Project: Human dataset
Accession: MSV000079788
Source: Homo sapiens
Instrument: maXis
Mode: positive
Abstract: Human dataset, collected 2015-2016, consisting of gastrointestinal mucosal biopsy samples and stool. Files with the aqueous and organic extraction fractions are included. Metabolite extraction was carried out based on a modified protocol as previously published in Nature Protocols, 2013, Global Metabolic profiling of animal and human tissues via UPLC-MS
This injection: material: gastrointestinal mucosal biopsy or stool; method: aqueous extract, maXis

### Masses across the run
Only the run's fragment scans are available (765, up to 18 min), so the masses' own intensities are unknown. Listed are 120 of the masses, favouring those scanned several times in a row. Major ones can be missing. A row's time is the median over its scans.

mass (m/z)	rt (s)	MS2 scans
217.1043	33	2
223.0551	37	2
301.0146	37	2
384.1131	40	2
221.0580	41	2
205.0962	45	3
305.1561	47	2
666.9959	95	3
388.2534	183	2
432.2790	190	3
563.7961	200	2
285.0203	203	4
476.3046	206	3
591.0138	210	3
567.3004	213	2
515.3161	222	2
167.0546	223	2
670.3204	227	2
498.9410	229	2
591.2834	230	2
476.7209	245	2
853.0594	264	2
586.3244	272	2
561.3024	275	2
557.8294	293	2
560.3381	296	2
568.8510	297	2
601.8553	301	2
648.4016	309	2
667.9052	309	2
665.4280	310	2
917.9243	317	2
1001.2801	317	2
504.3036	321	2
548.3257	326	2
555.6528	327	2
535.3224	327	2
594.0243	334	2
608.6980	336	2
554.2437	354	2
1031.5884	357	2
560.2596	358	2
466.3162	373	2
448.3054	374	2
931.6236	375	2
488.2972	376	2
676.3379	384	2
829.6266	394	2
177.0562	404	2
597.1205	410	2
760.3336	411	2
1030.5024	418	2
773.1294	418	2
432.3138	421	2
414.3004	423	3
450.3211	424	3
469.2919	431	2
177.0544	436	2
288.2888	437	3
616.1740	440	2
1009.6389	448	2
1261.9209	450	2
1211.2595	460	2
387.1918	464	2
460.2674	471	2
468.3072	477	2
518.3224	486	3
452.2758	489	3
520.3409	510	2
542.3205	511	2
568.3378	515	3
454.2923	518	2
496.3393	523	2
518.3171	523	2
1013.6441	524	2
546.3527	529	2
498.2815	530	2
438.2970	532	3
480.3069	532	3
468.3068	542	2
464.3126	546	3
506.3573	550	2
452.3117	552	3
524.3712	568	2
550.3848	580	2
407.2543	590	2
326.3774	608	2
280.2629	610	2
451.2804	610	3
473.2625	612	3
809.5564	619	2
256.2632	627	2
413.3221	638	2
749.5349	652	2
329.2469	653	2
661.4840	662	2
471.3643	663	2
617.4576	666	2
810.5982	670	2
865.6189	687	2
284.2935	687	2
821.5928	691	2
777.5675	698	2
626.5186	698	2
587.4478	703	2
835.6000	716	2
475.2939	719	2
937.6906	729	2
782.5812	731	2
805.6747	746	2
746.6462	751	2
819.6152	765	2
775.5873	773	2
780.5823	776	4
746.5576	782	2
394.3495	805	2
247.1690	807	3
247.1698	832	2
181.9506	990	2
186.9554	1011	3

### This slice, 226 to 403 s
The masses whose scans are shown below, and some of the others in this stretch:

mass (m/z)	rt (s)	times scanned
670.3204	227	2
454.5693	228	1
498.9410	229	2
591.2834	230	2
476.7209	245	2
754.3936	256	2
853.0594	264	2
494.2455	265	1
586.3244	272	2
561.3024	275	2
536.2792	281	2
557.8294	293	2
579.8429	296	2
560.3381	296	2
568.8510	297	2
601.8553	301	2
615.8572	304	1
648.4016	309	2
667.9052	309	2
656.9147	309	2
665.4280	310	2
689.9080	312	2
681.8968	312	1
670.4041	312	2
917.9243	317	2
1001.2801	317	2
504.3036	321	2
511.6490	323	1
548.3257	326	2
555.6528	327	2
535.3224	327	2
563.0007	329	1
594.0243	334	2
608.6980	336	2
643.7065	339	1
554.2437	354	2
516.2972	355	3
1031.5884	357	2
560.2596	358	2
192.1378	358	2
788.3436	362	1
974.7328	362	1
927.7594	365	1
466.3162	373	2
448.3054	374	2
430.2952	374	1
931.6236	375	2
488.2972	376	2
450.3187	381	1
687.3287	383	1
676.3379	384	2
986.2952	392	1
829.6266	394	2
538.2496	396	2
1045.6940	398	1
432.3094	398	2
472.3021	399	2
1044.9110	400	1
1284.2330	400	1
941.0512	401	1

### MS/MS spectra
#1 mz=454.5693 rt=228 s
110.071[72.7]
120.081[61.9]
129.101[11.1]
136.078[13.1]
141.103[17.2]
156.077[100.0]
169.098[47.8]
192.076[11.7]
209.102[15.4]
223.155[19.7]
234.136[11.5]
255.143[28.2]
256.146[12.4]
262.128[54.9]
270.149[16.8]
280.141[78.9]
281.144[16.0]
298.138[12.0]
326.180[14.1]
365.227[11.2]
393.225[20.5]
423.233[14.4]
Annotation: Small ions: 141.103 C7H13N2O+, 120.081 C8H10N+. Possible markers: 120.081 (phenylalanine immonium).

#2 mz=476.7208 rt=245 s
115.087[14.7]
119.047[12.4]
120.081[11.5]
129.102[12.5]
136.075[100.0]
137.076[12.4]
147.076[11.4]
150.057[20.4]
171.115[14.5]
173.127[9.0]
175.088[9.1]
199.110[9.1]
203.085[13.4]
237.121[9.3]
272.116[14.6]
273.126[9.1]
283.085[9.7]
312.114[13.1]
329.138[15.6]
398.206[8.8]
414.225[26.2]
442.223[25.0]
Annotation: Small ions: 120.081 C8H10N+, 115.087 C5H11N2O+.

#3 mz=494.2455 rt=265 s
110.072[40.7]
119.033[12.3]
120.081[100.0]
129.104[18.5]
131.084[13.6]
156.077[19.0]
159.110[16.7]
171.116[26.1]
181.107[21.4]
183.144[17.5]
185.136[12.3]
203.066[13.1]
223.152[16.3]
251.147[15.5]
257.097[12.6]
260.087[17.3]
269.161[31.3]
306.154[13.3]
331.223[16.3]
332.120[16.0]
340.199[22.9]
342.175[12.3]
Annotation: Small ions: 171.116 C13H15+, 120.081 C8H10N+. Possible markers: 120.081 (phenylalanine immonium).

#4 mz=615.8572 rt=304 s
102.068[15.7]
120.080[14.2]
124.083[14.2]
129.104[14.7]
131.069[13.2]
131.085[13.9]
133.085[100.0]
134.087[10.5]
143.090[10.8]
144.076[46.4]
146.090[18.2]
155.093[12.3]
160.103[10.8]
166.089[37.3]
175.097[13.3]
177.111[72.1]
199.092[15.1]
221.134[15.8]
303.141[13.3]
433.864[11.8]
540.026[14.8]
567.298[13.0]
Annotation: Small ions: 144.076 C5H10N3O2+, 131.085 C10H11+, 120.080 C8H10N+.

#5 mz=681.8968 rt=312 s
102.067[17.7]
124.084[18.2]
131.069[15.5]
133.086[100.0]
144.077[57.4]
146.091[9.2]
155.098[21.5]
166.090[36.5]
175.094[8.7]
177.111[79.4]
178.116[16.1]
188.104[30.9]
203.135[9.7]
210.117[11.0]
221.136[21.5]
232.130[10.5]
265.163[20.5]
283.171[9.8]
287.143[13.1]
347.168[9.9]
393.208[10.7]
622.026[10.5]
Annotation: Small ions: 146.091 C5H12N3O2+, 133.086 C6H13O3+. Possible markers: 133.086 (polyethylene glycol unit).

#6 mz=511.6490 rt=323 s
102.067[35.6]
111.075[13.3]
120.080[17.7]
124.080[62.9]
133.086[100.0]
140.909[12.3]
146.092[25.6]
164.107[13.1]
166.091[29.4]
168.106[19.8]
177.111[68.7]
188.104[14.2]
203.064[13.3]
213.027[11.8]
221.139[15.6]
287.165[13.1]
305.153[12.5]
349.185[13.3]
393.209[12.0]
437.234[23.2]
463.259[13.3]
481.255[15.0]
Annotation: Small ions: 164.107 C10H14NO+, 120.080 C8H10N+. Possible markers: 120.080 (phenylalanine immonium).

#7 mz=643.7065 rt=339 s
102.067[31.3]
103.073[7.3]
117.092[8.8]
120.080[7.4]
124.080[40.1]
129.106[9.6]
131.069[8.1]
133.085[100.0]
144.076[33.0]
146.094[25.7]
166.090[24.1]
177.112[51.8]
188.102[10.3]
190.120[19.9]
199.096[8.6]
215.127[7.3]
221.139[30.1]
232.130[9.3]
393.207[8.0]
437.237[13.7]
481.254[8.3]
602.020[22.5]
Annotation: Small ions: 120.080 C8H10N+, 117.092 C6H13O2+.

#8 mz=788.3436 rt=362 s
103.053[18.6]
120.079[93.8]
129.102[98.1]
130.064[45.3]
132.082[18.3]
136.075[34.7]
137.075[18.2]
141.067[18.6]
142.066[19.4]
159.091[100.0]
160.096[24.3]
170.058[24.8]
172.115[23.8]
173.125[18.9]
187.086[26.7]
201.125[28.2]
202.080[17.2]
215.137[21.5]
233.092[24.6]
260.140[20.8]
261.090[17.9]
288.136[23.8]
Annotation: Small ions: 142.066 C10H8N+.

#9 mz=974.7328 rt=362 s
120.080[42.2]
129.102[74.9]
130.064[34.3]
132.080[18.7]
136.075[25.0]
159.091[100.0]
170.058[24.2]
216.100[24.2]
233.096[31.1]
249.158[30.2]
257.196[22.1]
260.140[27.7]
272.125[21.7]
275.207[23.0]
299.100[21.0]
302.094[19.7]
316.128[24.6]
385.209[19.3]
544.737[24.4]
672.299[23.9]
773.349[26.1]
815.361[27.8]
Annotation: Small ions: 159.091 C10H11N2+, 132.080 C9H10N+, 130.064 C9H8N+, 120.080 C8H10N+. Possible markers: 159.091 (tryptophan immonium), 130.064 (indole methylene), 120.080 (phenylalanine immonium).

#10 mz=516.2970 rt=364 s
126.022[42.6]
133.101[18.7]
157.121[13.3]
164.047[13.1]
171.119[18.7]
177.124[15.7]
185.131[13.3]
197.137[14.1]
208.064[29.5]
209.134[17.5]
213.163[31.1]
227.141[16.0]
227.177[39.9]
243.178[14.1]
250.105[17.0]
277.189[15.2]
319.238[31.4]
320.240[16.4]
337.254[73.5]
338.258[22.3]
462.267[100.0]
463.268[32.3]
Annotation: C26H46NO7S+; most likely C26H45NO7S as [M+H]+. No structure assigned. Class: Steroids and steroid derivatives.
Fragment ions: m/z 126.022 C2H8NO3S+; m/z 133.101 C10H13+; m/z 157.121 C9H17O2+; m/z 164.047 C9H8O3+•; m/z 171.119 C10H19S+; m/z 185.131 C14H17+; m/z 208.064 C7H14NO4S+; m/z 209.134 C13H21S+; m/z 213.163 C16H21+; m/z 227.141 C16H19O+; m/z 227.177 C17H23+; m/z 243.178 C14H27OS+; m/z 250.105 C13H16NO4+; m/z 337.254 C21H37OS+; m/z 462.267 C26H40NO4S+ (3 H2O lost)
Candidates for C26H45NO7S [M+H]+, with the chance of each: CC(CCC(=O)NCCS(=O)(=O)O)C1CCC2C3(O)CCC4CC(O)CCC4(C)C3CC(O)C12C (0.08); Taurocholic acid, CC(CCC(=O)NCCS(=O)(=O)O)C1CCC2C3C(O)CC4CC(O)CCC4(C)C3CC(O)C12C (0.05); something else (0.87)

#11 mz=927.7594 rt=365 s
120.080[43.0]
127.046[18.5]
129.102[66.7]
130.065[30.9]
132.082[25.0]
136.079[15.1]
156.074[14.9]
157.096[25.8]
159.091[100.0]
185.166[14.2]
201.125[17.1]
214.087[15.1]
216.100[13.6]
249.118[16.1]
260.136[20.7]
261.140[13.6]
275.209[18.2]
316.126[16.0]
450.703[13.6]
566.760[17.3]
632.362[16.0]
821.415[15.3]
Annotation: Small ions: 159.091 C10H11N2+, 130.065 C9H8N+, 120.080 C8H10N+. Possible markers: 159.091 (tryptophan immonium), 130.065 (indole methylene), 120.080 (phenylalanine immonium).

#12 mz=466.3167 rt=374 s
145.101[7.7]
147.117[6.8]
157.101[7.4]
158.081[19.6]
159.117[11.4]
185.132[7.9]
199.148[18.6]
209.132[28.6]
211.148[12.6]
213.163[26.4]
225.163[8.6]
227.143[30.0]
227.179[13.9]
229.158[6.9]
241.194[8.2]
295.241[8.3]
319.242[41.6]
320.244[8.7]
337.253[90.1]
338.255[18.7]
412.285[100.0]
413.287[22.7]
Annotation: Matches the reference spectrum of glycocholic acid. Formula C26H43NO6, ion [M+H]+, structure CC(CCC(=O)NCC(=O)O)C1CCC2C3C(O)CC4CC(O)CCC4(C)C3CC(O)C12C. Class: Steroids and steroid derivatives.
Fragment ions: m/z 145.101 C11H13+; m/z 147.117 C11H15+; m/z 157.101 C12H13+; m/z 158.081 C7H12NO3+ (*C(C)CCC(=O)NCC(=O)O); m/z 159.117 C12H15+; m/z 185.132 C14H17+; m/z 199.148 C15H19+; m/z 209.132 C16H17+; m/z 211.148 C16H19+; m/z 213.163 C16H21+; m/z 225.163 C17H21+; m/z 227.143 C16H19O+; m/z 227.179 C17H23+; m/z 229.158 C16H21O+; m/z 241.194 C18H25+; m/z 319.242 C24H31+; m/z 337.253 C24H33O+; m/z 412.285 C26H38NO3+ (3 H2O lost)

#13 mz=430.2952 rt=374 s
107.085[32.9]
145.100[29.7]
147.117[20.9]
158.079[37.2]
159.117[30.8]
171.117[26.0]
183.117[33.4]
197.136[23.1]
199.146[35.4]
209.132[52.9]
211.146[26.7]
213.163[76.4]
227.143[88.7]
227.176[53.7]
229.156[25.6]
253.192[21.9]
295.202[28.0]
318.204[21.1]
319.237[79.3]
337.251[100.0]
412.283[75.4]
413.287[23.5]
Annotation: Comes out with scan 12, and together they fit one molecule, C26H43NO6, as [M+H]+ there and [M+H-2H2O]+ here. That would make the ion C26H40NO4+.
Fragment ions: m/z 107.085 C8H11+; m/z 145.100 C11H13+; m/z 147.117 C11H15+; m/z 159.117 C12H15+; m/z 171.117 C13H15+; m/z 183.117 C14H15+; m/z 209.132 C16H17+; m/z 213.163 C16H21+; m/z 227.143 C16H19O+; m/z 229.156 C16H21O+; m/z 318.204 C19H28NO3+; m/z 337.251 C24H33O+ (C2H7NO3 lost); m/z 412.283 C26H38NO3+ (H2O lost)

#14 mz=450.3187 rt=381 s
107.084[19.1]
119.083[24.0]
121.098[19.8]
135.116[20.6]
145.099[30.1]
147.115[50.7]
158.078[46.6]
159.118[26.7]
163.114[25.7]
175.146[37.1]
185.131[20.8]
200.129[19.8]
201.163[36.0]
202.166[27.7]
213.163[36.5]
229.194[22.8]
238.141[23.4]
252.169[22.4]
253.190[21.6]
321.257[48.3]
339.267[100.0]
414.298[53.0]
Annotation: Composition C26H44NO5+; not identified further. A better scan would help confirm this.

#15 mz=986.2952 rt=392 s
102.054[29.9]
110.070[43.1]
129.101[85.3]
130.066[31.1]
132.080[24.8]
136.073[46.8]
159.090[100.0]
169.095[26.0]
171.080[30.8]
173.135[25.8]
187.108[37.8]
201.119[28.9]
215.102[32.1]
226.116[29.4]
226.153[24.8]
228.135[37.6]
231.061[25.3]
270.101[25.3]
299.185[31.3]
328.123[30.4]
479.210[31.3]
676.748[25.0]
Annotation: Small ions: 132.080 C9H10N+, 110.070 C5H8N3+, 102.054 C4H8NO2+. Possible markers: 110.070 (histidine immonium).

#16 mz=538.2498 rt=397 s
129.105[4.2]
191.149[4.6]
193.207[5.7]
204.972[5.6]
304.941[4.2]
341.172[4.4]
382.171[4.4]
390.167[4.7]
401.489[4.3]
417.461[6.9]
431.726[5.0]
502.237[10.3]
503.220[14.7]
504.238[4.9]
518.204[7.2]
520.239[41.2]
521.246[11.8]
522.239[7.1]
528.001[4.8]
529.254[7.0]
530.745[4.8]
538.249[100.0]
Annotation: Losses from the precursor: H2O to 520.239.

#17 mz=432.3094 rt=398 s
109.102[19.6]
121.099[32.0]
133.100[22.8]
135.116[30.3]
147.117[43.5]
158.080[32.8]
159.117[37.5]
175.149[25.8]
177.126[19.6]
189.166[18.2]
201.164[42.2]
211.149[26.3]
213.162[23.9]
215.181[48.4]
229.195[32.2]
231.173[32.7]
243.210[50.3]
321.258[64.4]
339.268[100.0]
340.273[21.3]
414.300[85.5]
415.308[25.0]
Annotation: Composition C26H42NO4+; not identified further. Class: Steroids and steroid derivatives.
Fragment ions: m/z 133.100 C10H13+; m/z 135.116 C10H15+; m/z 147.117 C11H15+; m/z 158.080 C7H12NO3+; m/z 159.117 C12H15+; m/z 175.149 C13H19+; m/z 177.126 C12H17O+; m/z 201.164 C15H21+; m/z 211.149 C16H19+; m/z 213.162 C16H21+; m/z 229.195 C17H25+; m/z 231.173 C16H23O+; m/z 243.210 C18H27+; m/z 321.258 C24H33+; m/z 339.268 C24H35O+ (C2H7NO3 lost); m/z 414.300 C26H40NO3+ (H2O lost); m/z 415.308 C26H41NO3+•

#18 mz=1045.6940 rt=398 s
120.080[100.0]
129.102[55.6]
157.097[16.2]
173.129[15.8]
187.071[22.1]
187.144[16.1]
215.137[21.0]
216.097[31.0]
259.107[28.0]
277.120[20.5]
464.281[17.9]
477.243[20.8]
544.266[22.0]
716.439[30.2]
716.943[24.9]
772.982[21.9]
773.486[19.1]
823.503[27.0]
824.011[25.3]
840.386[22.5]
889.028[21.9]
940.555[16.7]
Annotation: Small ions: 120.080 C8H10N+. Possible markers: 120.080 (phenylalanine immonium).

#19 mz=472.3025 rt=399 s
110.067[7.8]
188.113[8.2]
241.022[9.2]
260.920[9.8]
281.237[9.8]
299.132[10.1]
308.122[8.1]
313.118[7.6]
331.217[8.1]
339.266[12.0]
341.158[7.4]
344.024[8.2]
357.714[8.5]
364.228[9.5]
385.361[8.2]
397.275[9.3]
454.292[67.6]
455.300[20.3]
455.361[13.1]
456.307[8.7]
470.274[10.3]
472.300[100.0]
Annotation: Tentatively glycodeoxycholic acid, CC(CCC(=O)NCC(=O)O)C1CCC2C3CCC4CC(O)CCC4(C)C3CC(O)C12C or a related isomer (C26H43NO5, [M+Na]+).

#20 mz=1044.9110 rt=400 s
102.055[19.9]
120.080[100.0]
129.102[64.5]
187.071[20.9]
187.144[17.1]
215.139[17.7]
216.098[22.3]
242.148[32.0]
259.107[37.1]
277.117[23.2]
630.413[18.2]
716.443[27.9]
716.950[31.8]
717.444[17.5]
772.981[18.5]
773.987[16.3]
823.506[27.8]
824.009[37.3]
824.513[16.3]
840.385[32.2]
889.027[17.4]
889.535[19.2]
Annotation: Small ions: 120.080 C8H10N+, 102.055 C4H8NO2+. Possible markers: 120.080 (phenylalanine immonium).

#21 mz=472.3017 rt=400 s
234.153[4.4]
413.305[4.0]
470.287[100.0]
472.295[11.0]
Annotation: Tentative composition C26H43NNaO5+.

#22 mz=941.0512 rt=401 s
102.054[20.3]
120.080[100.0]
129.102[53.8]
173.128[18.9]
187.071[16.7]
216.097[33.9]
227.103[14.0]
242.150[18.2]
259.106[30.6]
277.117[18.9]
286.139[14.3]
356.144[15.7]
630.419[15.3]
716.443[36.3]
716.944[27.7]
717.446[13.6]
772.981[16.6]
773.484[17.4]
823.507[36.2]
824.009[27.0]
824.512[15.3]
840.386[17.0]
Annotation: Small ions: 129.102 C6H13N2O+, 120.080 C8H10N+, 102.054 C4H8NO2+. Possible markers: 120.080 (phenylalanine immonium).

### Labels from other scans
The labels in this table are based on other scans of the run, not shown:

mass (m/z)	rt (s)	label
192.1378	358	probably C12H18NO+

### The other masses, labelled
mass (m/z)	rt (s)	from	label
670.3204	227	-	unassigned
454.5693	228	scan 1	unassigned
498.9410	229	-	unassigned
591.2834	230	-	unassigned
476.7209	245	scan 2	unassigned
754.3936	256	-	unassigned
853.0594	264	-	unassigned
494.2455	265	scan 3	unassigned
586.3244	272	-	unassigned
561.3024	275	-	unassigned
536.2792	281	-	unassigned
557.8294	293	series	probably a PEG-type polymer or detergent, one of a series 44.026 Da apart in neutral mass
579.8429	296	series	probably a PEG-type polymer or detergent, one of a series 44.026 Da apart in neutral mass
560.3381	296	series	probably a PEG-type polymer or detergent, one of a series 44.026 Da apart in neutral mass
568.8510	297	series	probably a PEG-type polymer or detergent, one of a series 44.026 Da apart in neutral mass
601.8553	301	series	probably a PEG-type polymer or detergent, one of a series 44.026 Da apart in neutral mass
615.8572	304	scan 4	unassigned
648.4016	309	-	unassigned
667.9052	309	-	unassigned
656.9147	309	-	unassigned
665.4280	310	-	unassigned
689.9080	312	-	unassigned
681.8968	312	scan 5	unassigned
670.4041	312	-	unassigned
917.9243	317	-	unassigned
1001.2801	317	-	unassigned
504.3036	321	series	probably a PEG-type polymer or detergent, one of a series 44.026 Da apart in neutral mass
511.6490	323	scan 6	unassigned
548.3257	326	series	probably a PEG-type polymer or detergent, one of a series 44.026 Da apart in neutral mass
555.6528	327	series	probably a PEG-type polymer or detergent, one of a series 44.026 Da apart in neutral mass
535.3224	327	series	probably a PEG-type polymer or detergent, one of a series 44.026 Da apart in neutral mass
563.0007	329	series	probably a PEG-type polymer or detergent, one of a series 44.026 Da apart in neutral mass
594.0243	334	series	probably a PEG-type polymer or detergent, one of a series 44.026 Da apart in neutral mass
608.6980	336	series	probably a PEG-type polymer or detergent, one of a series 44.026 Da apart in neutral mass
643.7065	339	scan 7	unassigned
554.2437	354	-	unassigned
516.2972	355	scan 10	probably C26H45NO7S [M+H]+
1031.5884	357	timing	probably [2M+H]+ of the molecule that gives 516.2972 (C26H45NO7S)
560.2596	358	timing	probably [M+2Na-H]+ of the molecule that gives 516.2972 (C26H45NO7S)
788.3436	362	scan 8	unassigned
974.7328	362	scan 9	unassigned
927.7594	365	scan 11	unassigned
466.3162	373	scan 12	putatively glycocholic acid, C26H43NO6 [M+H]+
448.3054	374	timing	probably [M+H-H2O]+ of the molecule that gives 466.3162 (putatively glycocholic acid)
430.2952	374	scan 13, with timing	probably [M+H-2H2O]+ of the molecule that gives 466.3162 (putatively glycocholic acid)
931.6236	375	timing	probably [2M+H]+ of the molecule that gives 466.3162 (putatively glycocholic acid)
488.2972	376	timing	probably [M+Na]+ of the molecule that gives 466.3162 (putatively glycocholic acid)
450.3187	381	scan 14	probably C26H44NO5+
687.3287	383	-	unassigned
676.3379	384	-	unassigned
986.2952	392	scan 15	unassigned
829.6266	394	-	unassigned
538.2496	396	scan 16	unassigned
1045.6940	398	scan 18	unassigned
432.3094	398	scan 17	C26H42NO4+
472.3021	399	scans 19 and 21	tentatively glycodeoxycholic acid or an isomer, C26H43NO5 [M+Na]+
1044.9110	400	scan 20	unassigned
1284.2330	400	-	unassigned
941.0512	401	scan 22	unassigned

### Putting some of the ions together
- At 355 s, 3 masses probably come from one molecule, C26H45NO7S: 516.2972 [M+H]+, 560.2596 [M+2Na-H]+ and 1031.5884 [2M+H]+.
- At 373 s, 5 masses probably come from one molecule, putatively glycocholic acid (C26H43NO6): 466.3162 [M+H]+, 488.2972 [M+Na]+, 448.3054 [M+H-H2O]+, 430.2952 [M+H-2H2O]+ and 931.6236 [2M+H]+.